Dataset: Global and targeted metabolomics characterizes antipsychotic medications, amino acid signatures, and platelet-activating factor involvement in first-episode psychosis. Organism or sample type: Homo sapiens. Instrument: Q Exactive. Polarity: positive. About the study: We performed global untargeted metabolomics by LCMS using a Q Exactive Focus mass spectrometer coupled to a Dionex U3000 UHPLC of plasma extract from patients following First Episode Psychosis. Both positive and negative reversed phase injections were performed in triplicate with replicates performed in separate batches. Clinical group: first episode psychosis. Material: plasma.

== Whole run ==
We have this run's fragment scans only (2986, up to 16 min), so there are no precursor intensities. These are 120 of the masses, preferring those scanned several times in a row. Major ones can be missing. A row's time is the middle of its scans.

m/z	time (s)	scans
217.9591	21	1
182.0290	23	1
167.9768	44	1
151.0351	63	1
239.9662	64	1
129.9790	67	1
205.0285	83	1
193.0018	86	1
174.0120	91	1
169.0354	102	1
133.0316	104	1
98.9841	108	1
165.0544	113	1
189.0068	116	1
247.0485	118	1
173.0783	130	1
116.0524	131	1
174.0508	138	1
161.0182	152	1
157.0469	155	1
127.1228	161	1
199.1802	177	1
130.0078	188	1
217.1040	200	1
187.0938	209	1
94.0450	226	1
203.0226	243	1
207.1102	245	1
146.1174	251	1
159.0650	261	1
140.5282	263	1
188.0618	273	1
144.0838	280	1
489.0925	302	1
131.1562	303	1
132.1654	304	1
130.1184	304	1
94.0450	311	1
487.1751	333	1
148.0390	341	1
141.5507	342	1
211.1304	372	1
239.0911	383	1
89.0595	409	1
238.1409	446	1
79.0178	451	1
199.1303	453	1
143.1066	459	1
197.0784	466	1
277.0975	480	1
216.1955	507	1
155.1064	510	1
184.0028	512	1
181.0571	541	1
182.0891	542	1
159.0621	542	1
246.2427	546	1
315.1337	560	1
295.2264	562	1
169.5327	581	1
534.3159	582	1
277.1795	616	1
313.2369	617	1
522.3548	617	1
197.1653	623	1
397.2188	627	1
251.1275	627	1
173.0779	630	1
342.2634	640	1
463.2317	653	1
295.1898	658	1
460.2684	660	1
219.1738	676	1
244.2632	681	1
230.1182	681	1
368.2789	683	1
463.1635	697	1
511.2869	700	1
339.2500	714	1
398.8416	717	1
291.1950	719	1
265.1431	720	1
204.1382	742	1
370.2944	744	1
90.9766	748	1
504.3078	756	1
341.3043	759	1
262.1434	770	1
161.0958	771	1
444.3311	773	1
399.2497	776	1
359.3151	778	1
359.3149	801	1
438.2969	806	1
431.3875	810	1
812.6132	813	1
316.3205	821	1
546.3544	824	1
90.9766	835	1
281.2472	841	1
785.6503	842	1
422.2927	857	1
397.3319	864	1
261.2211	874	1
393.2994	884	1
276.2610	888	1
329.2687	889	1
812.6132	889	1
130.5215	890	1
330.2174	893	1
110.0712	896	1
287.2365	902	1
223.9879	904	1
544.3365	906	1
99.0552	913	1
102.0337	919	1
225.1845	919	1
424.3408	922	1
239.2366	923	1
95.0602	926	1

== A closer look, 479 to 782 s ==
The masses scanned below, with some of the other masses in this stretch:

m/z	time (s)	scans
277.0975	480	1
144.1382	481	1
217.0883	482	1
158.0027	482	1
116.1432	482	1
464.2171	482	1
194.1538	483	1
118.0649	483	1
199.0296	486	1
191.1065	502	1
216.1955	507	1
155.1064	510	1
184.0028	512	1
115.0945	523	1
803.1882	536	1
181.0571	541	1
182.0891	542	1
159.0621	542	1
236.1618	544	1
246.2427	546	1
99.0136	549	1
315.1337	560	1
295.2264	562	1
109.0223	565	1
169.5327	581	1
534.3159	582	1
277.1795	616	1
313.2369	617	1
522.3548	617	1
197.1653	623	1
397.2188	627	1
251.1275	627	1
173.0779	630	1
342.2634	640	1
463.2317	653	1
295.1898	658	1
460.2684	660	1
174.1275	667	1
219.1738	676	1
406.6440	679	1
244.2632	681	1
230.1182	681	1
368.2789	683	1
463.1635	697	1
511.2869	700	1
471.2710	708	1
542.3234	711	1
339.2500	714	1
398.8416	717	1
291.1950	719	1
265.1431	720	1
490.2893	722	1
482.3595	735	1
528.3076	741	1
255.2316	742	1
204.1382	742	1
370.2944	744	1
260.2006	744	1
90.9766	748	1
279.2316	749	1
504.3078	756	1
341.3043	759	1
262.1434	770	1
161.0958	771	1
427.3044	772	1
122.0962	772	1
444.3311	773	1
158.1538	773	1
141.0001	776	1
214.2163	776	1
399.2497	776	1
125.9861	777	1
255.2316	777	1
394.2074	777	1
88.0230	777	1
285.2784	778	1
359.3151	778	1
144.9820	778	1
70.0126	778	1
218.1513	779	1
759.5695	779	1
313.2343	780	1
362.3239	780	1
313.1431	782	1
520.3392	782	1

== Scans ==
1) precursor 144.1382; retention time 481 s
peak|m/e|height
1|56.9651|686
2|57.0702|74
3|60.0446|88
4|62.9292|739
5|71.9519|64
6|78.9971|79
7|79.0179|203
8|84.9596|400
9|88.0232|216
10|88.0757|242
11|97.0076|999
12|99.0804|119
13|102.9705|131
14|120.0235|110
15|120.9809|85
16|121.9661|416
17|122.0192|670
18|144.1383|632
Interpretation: Ion C8H18NO+, likely [M+H]+ of C8H17NO; structure open. Some main peaks are unassigned, so the spectrum may be mixed.

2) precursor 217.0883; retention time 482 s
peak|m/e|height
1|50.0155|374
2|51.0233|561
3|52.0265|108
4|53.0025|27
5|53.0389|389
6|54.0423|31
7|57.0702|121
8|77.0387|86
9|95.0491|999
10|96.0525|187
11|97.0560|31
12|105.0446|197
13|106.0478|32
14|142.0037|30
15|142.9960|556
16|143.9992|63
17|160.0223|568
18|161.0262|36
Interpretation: Fragments with one fitting formula: 95.0491 C6H7O+, 57.0702 C4H9+, 53.0389 C4H5+, 51.0233 C4H3+.

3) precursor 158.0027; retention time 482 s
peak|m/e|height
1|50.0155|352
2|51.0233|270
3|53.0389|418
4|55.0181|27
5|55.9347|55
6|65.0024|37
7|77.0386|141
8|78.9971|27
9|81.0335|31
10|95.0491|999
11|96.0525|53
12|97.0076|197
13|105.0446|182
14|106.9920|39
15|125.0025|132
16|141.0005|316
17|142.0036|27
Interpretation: Fragments with one fitting formula: 51.0233 C4H3+.

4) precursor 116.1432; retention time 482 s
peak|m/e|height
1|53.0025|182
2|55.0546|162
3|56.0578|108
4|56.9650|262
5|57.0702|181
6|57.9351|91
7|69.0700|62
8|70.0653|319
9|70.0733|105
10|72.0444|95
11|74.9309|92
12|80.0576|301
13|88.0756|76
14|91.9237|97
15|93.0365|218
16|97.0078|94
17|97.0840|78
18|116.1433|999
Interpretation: Precursor loses C3H9N to 57.0702. Fragments with one fitting formula: 57.0702 C4H9+.

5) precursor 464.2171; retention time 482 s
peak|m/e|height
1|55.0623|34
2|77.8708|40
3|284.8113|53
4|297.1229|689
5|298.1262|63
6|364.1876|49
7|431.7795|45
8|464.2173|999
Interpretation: Tentative composition C26H30N3O5+.
Fragment ions:
- 297.1229 = C17H17N2O3+
- 364.1876 = C18H26N3O5+
- 464.2173 = C26H30N3O5+ precursor

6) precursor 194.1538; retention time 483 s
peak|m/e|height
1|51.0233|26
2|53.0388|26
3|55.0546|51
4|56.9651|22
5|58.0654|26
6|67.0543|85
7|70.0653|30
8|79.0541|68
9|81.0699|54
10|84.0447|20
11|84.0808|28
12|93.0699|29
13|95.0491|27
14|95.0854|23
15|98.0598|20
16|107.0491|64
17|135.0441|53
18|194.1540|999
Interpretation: Ion C12H20NO+, likely [M+H]+ of C12H19NO; structure open.
Possible structures for C12H19NO [M+H]+ (probability):
- 1-azatricyclo[7.3.1.05,13]tridecan-2-one, O=C1CCC2CCCC3CCCN1C32 17%
- none of these 83%
Fragment ions:
- 51.0233 = C4H3+
- 53.0388 = C4H5+
- 55.0546 = C4H7+
- 58.0654 = C3H8N+
- 67.0543 = C5H7+
- 70.0653 = C4H8N+
- 79.0541 = C6H7+
- 81.0699 = C6H9+
- 84.0447 = C4H6NO+
- 84.0808 = C5H10N+
- 93.0699 = C7H9+
- 95.0491 = C6H7O+ loss of C6H13N
- 95.0854 = C7H11+ loss of C5H9NO
- 98.0598 = C5H8NO+ loss of C7H12
- 107.0491 = C7H7O+ loss of C5H13N
- 194.1540 = C12H20NO+ precursor

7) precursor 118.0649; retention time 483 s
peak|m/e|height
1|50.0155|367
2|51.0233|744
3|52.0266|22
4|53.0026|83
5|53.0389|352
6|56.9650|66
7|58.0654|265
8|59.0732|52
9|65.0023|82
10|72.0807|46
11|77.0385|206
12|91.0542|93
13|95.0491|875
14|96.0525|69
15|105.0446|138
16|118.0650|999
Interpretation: Composition C8H8N+; not identified further.
Fragment ions:
- 50.0155 = C4H2+•
- 51.0233 = C4H3+ loss of C4H5N
- 53.0389 = C4H5+ loss of C4H3N
- 77.0385 = C6H5+ loss of C2H3N
- 91.0542 = C7H7+ loss of HCN
- 118.0650 = C8H8N+ precursor

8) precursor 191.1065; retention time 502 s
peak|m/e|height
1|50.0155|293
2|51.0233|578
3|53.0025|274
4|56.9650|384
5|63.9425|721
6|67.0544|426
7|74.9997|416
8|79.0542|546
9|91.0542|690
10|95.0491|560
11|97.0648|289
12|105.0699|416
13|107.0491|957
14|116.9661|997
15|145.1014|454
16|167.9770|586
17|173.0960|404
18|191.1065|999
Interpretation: Composition C12H15O2+; not identified further.
Fragment ions:
- 50.0155 = C4H2+•
- 51.0233 = C4H3+
- 53.0025 = C3HO+
- 67.0544 = C5H7+
- 79.0542 = C6H7+
- 91.0542 = C7H7+
- 95.0491 = C6H7O+ loss of C6H8O
- 97.0648 = C6H9O+ loss of C6H6O
- 105.0699 = C8H9+ loss of C4H6O2
- 107.0491 = C7H7O+ loss of C5H8O
- 145.1014 = C11H13+ loss of CH2O2
- 173.0960 = C12H13O+ loss of H2O
- 191.1065 = C12H15O2+ precursor

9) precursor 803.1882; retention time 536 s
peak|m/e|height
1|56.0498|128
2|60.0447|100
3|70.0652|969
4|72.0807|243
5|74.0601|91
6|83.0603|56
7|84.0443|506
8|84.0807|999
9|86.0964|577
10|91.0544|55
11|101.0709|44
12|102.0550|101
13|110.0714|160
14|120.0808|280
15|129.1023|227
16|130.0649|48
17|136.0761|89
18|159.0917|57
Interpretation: Fragments with one fitting formula: 159.0917 C10H11N2+, 136.0761 C8H10NO+, 129.1023 C6H13N2O+, 120.0808 C8H10N+, 110.0714 C5H8N3+, 102.0550 C4H8NO2+, 91.0544 C7H7+, 86.0964 C5H12N+, 84.0807 C5H10N+, 84.0443 C4H6NO+, 83.0603 C4H7N2+, 74.0601 C3H8NO+, 72.0807 C4H10N+, 70.0652 C4H8N+, 60.0447 C2H6NO+, 56.0498 C3H6N+. Commonly read as 120.0808 (phenylalanine immonium), 110.0714 (histidine immonium), 86.0964 (leucine or isoleucine immonium), though other structures fit.

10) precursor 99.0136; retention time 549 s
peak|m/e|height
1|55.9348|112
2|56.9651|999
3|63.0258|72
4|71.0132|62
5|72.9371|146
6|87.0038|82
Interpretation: Reads as inorganic or metal-containing ion.

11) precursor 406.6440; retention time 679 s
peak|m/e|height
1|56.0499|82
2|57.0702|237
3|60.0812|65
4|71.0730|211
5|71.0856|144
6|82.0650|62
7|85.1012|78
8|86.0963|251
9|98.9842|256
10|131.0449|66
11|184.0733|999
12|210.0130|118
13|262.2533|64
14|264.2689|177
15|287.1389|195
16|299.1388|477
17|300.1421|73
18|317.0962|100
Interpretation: Fragments with one fitting formula: 86.0963 C5H12N+, 85.1012 C6H13+, 82.0650 C5H8N+, 71.0856 C5H11+, 60.0812 C3H10N+, 57.0702 C4H9+, 56.0499 C3H6N+.

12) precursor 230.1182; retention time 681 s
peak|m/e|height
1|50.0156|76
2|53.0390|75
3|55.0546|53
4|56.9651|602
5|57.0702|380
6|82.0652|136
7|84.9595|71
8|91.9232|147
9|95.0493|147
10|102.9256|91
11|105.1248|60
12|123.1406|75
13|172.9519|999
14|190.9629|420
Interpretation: Fragments with one fitting formula: 95.0493 C6H7O+, 82.0652 C5H8N+, 57.0702 C4H9+, 55.0546 C4H7+, 53.0390 C4H5+.

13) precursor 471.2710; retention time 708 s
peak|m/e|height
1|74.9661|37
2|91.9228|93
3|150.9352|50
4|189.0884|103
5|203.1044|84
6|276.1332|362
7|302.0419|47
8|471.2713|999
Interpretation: Tentative composition C26H40NaO6+.
Fragment ions:
- 189.0884 = C10H14NaO2+
- 203.1044 = C11H16NaO2+
- 276.1332 = C14H21NaO4+•
- 471.2713 = C26H40NaO6+ precursor

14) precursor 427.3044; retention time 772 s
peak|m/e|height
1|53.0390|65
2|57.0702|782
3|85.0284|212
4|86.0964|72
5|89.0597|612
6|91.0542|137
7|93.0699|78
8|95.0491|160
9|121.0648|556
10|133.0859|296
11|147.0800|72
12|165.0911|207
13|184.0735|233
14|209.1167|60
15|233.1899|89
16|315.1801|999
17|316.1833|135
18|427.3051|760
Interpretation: Likely CC(C)(C)CC(C)(C)c1ccc(OCCOCCOCCOCCOCCO)cc1 (C24H42O6, [M+H]+). Likely class: Benzene and substituted derivatives.
Possible structures for C24H42O6 [M+H]+ (probability):
- CC(C)(C)CC(C)(C)c1ccc(OCCOCCOCCOCCOCCO)cc1 71%
- none of these 29%
Fragment ions:
- 53.0390 = C4H5+
- 57.0702 = C4H9+
- 85.0284 = C4H5O2+
- 91.0542 = C7H7+
- 93.0699 = C7H9+
- 95.0491 = C6H7O+
- 121.0648 = C8H9O+
- 147.0800 = C10H11O+
- 165.0911 = C10H13O2+
- 209.1167 = C12H17O3+
- 233.1899 = C16H25O+
- 315.1801 = C16H27O6+
- 427.3051 = C24H43O6+ precursor

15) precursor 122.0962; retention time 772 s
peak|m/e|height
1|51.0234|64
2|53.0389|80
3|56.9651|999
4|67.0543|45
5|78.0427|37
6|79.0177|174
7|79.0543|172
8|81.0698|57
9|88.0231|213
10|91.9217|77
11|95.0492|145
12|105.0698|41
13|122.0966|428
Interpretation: Tentative composition C8H12N+. The call may need more than this one scan. Some main peaks are unassigned, so the spectrum may be mixed.

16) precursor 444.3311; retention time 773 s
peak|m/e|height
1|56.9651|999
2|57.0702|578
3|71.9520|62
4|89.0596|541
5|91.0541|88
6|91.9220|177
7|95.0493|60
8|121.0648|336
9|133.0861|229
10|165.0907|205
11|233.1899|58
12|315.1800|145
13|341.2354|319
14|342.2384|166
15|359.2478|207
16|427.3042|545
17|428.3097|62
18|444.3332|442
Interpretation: Comes out with scan 14, and together they fit one molecule, C24H42O6, as [M+H]+ there and [M+NH4]+ here. That would make the ion C24H46NO6+.
Fragment ions:
- 57.0702 = C4H9+
- 91.0541 = C7H7+
- 95.0493 = C6H7O+
- 121.0648 = C8H9O+
- 165.0907 = C10H13O2+
- 233.1899 = C16H25O+
- 315.1800 = C16H27O6+
- 427.3042 = C24H43O6+ loss of NH3
- 444.3332 = C24H46NO6+ precursor

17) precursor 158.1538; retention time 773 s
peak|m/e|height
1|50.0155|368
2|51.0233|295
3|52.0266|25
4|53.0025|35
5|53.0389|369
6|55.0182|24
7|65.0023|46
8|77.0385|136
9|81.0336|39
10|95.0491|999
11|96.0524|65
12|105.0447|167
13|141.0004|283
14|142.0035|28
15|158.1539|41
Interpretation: No confident match or formula.

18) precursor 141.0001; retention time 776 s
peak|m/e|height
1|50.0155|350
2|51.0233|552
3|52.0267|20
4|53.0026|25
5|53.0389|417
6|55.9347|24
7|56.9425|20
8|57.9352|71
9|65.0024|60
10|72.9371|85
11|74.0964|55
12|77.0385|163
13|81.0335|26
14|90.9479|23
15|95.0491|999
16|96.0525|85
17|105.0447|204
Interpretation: Composition C6H5O2S+; not identified further. Likely class: Benzene and substituted derivatives.
Fragment ions:
- 50.0155 = C4H2+•
- 51.0233 = C4H3+ loss of C2H2O2S
- 53.0389 = C4H5+ loss of C2O2S
- 65.0024 = C4HO+ loss of C2H4OS
- 77.0385 = C6H5+ loss of O2S

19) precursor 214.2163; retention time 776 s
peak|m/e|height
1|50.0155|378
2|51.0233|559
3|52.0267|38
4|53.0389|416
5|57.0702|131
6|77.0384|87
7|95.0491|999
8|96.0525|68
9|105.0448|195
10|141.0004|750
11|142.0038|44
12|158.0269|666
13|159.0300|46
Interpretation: Tentative composition C13H28NO+.

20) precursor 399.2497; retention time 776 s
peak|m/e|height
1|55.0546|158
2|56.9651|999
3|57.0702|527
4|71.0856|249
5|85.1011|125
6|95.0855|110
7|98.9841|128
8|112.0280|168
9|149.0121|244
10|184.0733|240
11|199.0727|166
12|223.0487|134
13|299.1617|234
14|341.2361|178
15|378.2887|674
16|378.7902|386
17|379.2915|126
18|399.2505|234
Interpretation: Tentative composition C18H40O7P+. A better scan would help confirm this. Some main peaks are unassigned, so the spectrum may be mixed.

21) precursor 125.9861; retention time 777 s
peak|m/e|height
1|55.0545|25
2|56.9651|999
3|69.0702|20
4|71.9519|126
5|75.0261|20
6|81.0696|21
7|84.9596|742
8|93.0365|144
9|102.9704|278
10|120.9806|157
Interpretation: Reads as inorganic or metal-containing ion.

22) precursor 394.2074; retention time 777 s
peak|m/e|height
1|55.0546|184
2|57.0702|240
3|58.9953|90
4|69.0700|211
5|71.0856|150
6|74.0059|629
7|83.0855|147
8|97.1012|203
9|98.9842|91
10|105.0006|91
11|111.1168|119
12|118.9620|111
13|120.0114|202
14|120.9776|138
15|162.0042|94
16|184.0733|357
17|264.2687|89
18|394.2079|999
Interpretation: Formula candidates: C18H36NO4S2+ 0.75. The first would be C18H35NO4S2 as [M+H]+. Assuming C18H36NO4S2+: peaks explained: 162.0042 C5H8NOS2+, 120.9776 C3H5OS2+, 120.0114 C3H6NO2S+, 118.9620 C3H3OS2+, 111.1168 C8H15+, 105.0006 C3H5O2S+, 97.1012 C7H13+, 83.0855 C6H11+, 74.0059 C2H4NS+, 71.0856 C5H11+, 69.0700 C5H9+, 58.9953 C2H3S+, 57.0702 C4H9+, 55.0546 C4H7+.

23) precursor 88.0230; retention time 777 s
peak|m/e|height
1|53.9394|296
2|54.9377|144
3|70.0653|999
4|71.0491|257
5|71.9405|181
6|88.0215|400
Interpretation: Not annotated.

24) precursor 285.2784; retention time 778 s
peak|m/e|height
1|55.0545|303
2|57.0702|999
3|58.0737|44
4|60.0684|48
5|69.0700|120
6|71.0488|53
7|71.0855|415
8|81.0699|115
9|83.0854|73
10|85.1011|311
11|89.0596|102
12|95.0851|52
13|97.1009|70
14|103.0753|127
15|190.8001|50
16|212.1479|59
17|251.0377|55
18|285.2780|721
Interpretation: [M+H]+ of C18H36O2; a weak lead is stearic acid, CCCCCCCCCCCCCCCCCC(=O)O or something close to it. Likely class: Fatty Acyls.
Fragment ions:
- 55.0545 = C4H7+
- 57.0702 = C4H9+
- 69.0700 = C5H9+
- 71.0488 = C4H7O+
- 71.0855 = C5H11+
- 81.0699 = C6H9+
- 83.0854 = C6H11+
- 85.1011 = C6H13+
- 95.0851 = C7H11+
- 97.1009 = C7H13+
- 103.0753 = C5H11O2+
- 285.2780 = C18H37O2+ precursor

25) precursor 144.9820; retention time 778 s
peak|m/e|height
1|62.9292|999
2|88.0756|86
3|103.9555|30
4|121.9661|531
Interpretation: Reads as inorganic or metal-containing ion.

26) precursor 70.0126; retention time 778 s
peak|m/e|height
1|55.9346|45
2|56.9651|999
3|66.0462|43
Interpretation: Reads as inorganic or metal-containing ion. A better scan would help confirm this.

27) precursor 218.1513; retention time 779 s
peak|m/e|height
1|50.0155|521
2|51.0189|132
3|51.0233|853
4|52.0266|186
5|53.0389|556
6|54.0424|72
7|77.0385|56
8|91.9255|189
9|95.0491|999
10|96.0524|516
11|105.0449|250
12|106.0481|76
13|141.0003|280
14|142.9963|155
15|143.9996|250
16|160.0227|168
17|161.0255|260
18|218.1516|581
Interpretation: Ion C12H21NNaO+, likely [M+Na]+ of C12H21NO; structure open. This ion alone may not settle the call.
Fragment ions:
- 50.0155 = C4H2+•
- 51.0233 = C4H3+
- 53.0389 = C4H5+
- 77.0385 = C6H5+
- 95.0491 = C6H7O+
- 218.1516 = C12H21NNaO+ precursor

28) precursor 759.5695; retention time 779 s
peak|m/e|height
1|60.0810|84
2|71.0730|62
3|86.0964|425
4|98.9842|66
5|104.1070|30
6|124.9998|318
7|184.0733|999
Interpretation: Fragments with one fitting formula: 86.0964 C5H12N+, 60.0810 C3H10N+.

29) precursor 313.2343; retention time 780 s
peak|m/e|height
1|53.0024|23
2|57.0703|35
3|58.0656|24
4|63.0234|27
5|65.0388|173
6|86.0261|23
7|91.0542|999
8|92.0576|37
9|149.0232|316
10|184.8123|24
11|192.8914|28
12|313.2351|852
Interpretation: Fragments with one fitting formula: 91.0542 C7H7+, 65.0388 C5H5+. Commonly read as 91.0542 (benzyl or tropylium), though other structures fit. Formula candidates: C16H34NaO4+ 0.18.

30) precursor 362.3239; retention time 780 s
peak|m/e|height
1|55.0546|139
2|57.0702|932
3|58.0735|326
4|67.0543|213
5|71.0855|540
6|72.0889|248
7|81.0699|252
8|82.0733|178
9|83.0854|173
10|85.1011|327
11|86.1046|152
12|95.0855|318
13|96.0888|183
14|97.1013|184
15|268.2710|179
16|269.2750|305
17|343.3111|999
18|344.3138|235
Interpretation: Fragments with one fitting formula: 97.1013 C7H13+, 95.0855 C7H11+, 85.1011 C6H13+, 83.0854 C6H11+, 81.0699 C6H9+, 71.0855 C5H11+, 67.0543 C5H7+, 57.0702 C4H9+, 55.0546 C4H7+.

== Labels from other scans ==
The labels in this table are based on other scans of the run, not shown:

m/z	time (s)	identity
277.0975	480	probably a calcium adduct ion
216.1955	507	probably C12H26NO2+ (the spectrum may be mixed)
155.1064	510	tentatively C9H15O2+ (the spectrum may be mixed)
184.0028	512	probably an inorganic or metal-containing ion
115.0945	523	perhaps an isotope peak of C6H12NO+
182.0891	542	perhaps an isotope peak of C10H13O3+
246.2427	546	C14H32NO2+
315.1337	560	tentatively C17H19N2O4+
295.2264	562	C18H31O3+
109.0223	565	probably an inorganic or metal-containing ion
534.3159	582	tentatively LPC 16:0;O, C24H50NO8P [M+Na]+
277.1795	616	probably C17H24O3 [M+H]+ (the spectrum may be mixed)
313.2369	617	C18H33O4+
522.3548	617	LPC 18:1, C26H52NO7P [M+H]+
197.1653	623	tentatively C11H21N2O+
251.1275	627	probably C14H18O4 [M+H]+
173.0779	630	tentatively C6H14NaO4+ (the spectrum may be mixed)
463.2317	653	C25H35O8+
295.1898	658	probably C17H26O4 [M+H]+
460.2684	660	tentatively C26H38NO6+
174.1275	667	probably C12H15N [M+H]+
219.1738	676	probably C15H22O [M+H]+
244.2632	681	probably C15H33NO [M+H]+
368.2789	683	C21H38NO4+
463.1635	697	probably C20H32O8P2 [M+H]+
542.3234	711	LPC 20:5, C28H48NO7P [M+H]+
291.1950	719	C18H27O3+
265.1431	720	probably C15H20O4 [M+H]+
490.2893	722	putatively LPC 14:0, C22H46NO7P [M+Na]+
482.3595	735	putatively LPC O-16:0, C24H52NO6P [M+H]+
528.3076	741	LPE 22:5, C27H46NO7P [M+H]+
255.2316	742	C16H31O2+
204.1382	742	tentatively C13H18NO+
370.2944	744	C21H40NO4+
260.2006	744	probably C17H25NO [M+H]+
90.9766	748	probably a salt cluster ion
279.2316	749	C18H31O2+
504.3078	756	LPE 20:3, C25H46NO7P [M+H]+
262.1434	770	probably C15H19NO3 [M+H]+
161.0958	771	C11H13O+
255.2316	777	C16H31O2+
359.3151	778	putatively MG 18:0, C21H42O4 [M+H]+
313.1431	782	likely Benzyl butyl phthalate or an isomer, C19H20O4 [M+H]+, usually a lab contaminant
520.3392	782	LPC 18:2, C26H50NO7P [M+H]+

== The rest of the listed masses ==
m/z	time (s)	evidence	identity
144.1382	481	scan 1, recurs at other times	probably C8H17NO [M+H]+ (the spectrum may be mixed) (perhaps background, or a peak's tail)
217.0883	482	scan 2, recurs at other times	not assigned (perhaps background, or a peak's tail)
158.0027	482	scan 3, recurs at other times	not assigned (perhaps background, or a peak's tail)
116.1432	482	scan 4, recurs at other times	not assigned (perhaps background, or a peak's tail)
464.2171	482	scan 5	tentatively C26H30N3O5+
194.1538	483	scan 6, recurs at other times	probably C12H19NO [M+H]+ (perhaps background, or a peak's tail)
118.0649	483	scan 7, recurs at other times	C8H8N+ (perhaps background, or a peak's tail)
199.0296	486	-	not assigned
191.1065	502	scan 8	C12H15O2+
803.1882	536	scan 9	not assigned
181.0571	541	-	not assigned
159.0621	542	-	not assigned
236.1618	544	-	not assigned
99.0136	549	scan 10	probably an inorganic or metal-containing ion
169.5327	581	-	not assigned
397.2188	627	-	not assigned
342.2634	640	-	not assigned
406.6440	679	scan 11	not assigned
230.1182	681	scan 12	not assigned
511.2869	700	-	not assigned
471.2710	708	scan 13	tentatively C26H40NaO6+
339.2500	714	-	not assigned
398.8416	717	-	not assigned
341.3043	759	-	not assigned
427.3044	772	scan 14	likely CC(C)(C)CC(C)(C)c1ccc(OCCOCCOCCOCCOCCO)cc1, C24H42O6 [M+H]+, usually a lab contaminant
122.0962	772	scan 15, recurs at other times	tentatively C8H12N+ (the spectrum may be mixed) (perhaps background, or a peak's tail)
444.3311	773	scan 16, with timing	probably [M+NH4]+ of the molecule that gives 427.3044 (likely CC(C)(C)CC(C)(C)c1ccc(OCCOCCOCCOCCOCCO)cc1), usually a lab contaminant
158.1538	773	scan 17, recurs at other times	not assigned (perhaps background, or a peak's tail)
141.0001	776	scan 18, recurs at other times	C6H5O2S+ (perhaps background, or a peak's tail)
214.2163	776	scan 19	tentatively C13H28NO+
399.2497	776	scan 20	tentatively C18H40O7P+ (the spectrum may be mixed)
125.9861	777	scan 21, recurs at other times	probably an inorganic or metal-containing ion (perhaps background, or a peak's tail)
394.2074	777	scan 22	not assigned
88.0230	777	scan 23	not assigned
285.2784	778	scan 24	tentatively stearic acid or an isomer, C18H36O2 [M+H]+
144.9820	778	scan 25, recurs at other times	probably an inorganic or metal-containing ion (perhaps background, or a peak's tail)
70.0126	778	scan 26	probably an inorganic or metal-containing ion
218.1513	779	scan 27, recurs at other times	probably C12H21NO [M+Na]+ (perhaps background, or a peak's tail)
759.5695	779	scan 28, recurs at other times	not assigned (perhaps background, or a peak's tail)
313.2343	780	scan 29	not assigned
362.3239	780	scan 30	not assigned

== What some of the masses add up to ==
- At 772 s, 2 masses probably come from one molecule, likely CC(C)(C)CC(C)(C)c1ccc(OCCOCCOCCOCCOCCO)cc1 (C24H42O6), usually a lab contaminant: 427.3044 [M+H]+ and 444.3311 [M+NH4]+.